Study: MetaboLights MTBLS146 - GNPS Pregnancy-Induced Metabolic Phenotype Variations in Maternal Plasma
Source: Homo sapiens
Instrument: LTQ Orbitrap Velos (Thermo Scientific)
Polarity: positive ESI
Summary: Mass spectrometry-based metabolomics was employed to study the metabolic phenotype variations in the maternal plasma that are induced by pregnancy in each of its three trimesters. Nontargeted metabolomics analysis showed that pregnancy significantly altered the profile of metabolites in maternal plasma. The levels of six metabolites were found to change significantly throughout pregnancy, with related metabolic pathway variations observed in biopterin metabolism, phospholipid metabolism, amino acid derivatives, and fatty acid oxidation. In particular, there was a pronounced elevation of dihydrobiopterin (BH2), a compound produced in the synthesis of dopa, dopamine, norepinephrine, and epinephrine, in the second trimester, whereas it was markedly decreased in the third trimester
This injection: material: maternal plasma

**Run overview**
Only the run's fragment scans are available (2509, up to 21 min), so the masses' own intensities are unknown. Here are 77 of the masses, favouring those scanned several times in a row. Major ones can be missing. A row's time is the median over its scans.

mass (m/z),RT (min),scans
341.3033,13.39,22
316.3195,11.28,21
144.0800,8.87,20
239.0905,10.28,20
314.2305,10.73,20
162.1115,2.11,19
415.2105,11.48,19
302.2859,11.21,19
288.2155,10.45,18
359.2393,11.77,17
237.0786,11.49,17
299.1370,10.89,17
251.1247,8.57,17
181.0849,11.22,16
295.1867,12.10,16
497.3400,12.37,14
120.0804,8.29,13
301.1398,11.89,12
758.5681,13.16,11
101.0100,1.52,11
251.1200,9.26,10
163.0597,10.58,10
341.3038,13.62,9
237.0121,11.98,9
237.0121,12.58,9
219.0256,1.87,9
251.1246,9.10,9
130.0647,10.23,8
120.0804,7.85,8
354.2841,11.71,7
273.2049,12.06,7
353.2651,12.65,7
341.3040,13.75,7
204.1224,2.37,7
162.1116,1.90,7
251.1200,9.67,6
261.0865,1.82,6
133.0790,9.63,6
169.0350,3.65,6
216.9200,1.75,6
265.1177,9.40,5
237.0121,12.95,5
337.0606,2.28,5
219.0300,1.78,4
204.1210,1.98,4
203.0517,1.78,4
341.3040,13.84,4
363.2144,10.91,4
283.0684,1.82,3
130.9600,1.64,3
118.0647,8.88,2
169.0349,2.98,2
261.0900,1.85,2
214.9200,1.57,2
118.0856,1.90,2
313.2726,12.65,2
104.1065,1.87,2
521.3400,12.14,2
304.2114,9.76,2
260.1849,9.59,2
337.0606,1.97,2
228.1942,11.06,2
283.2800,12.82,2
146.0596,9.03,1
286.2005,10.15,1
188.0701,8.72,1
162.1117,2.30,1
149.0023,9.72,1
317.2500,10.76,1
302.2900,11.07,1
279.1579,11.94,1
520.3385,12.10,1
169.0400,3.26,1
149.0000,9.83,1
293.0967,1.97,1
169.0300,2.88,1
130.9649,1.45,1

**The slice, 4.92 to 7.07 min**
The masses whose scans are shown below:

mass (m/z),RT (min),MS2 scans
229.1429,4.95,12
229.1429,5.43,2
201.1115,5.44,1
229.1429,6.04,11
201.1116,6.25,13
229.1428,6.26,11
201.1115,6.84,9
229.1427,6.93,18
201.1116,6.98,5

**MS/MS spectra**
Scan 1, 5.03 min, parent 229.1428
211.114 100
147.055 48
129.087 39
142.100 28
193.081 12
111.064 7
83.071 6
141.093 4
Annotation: Ion formula probably C12H21O4+. A better scan would help confirm this. Much of the strong signal is not assigned to this ion.

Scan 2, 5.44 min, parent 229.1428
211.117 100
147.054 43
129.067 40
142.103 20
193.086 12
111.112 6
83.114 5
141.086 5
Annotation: Composition C12H21O4+; not identified further. A better scan would help confirm this. Much of the strong signal is not assigned to this ion.

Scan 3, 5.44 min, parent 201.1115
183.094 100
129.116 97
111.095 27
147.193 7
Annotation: Ion formula probably C10H17O4+. A better scan would help confirm this. Much of the strong signal is not assigned to this ion.

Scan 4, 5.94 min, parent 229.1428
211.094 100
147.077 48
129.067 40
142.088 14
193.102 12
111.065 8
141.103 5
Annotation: Ion formula probably C12H21O4+. A better scan would help confirm this. Much of the strong signal is not assigned to this ion.

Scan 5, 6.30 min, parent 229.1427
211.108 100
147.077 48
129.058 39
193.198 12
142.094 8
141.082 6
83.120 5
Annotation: Ion formula probably C12H21O4+. A better scan would help confirm this. Much of the strong signal is not assigned to this ion.

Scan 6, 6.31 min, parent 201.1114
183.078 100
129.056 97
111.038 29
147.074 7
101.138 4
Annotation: Ion formula probably C10H17O4+. A better scan would help confirm this. Much of the strong signal is not assigned to this ion.

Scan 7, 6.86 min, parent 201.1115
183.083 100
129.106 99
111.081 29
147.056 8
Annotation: Ion formula probably C10H17O4+. A better scan would help confirm this. Much of the strong signal is not assigned to this ion.

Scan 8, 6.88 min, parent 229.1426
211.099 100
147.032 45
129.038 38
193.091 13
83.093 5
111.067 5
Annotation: Ion formula probably C12H21O4+. A better scan would help confirm this. Much of the strong signal is not assigned to this ion.

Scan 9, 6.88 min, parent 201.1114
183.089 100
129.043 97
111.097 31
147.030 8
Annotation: Ion formula probably C10H17O4+. A better scan would help confirm this. Much of the strong signal is not assigned to this ion.

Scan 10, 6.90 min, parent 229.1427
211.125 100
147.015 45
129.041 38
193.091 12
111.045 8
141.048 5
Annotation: Ion formula probably C12H21O4+. A better scan would help confirm this. Much of the strong signal is not assigned to this ion.

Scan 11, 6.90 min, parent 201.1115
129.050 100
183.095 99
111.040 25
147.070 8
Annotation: Ion formula probably C10H17O4+. A better scan would help confirm this. Much of the strong signal is not assigned to this ion.

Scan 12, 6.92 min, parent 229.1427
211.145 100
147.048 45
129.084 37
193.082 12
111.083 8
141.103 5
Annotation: Ion formula probably C12H21O4+. A better scan would help confirm this. Much of the strong signal is not assigned to this ion.

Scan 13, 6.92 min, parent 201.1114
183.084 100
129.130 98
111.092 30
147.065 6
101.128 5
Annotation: Ion formula probably C10H17O4+. A better scan would help confirm this. Much of the strong signal is not assigned to this ion.

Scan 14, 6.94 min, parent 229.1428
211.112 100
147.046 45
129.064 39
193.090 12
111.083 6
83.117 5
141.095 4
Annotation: Ion formula probably C12H21O4+. A better scan would help confirm this. Much of the strong signal is not assigned to this ion.

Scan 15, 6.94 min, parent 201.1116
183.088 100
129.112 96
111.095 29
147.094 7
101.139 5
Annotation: Ion formula probably C10H17O4+. A better scan would help confirm this. Much of the strong signal is not assigned to this ion.

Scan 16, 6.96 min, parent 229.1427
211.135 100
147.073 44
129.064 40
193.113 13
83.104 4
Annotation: C12H21O4+; most likely C12H20O4 as [M+H]+. No structure assigned.

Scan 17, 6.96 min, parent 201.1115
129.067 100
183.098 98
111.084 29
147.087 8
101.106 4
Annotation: Ion formula probably C10H17O4+. A better scan would help confirm this. Much of the strong signal is not assigned to this ion.

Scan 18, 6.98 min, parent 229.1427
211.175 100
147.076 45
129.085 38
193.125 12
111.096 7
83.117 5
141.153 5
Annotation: Ion formula probably C12H21O4+. A better scan would help confirm this. Much of the strong signal is not assigned to this ion.

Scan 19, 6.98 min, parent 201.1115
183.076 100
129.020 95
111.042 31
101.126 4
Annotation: Ion formula probably C10H17O4+. A better scan would help confirm this. Much of the strong signal is not assigned to this ion.

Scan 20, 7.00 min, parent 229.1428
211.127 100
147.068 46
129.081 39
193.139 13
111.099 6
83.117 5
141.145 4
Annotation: Ion formula probably C12H21O4+. A better scan would help confirm this. Much of the strong signal is not assigned to this ion.

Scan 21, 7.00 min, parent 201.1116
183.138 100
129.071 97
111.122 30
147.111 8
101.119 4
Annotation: Ion formula probably C10H17O4+. A better scan would help confirm this. Much of the strong signal is not assigned to this ion.

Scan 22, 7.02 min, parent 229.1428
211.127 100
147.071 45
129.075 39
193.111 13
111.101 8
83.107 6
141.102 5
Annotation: Ion formula probably C12H21O4+. A better scan would help confirm this. Much of the strong signal is not assigned to this ion.

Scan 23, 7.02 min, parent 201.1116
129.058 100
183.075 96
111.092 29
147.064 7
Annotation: Ion formula probably C10H17O4+. A better scan would help confirm this. Much of the strong signal is not assigned to this ion.

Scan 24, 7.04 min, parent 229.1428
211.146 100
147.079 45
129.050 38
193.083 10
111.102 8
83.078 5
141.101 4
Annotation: Ion formula probably C12H21O4+. A better scan would help confirm this. Much of the strong signal is not assigned to this ion.

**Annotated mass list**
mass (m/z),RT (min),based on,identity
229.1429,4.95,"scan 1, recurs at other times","tentatively C12H21O4+ (the spectrum may be mixed) (perhaps background, or a peak's tail)"
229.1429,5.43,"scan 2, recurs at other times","probably C12H21O4+ (the spectrum may be mixed) (perhaps background, or a peak's tail)"
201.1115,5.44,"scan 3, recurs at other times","tentatively C10H17O4+ (the spectrum may be mixed) (perhaps background, or a peak's tail)"
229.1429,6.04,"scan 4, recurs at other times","tentatively C12H21O4+ (the spectrum may be mixed) (perhaps background, or a peak's tail)"
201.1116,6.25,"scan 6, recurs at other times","tentatively C10H17O4+ (the spectrum may be mixed) (perhaps background, or a peak's tail)"
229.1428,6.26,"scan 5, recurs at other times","tentatively C12H21O4+ (the spectrum may be mixed) (perhaps background, or a peak's tail)"
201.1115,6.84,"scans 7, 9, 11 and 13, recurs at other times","tentatively C10H17O4+ (the spectrum may be mixed) (perhaps background, or a peak's tail)"
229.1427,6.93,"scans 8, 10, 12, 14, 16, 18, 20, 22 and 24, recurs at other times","probably C12H20O4 [M+H]+ (perhaps background, or a peak's tail)"
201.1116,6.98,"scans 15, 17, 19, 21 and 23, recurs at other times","tentatively C10H17O4+ (the spectrum may be mixed) (perhaps background, or a peak's tail)"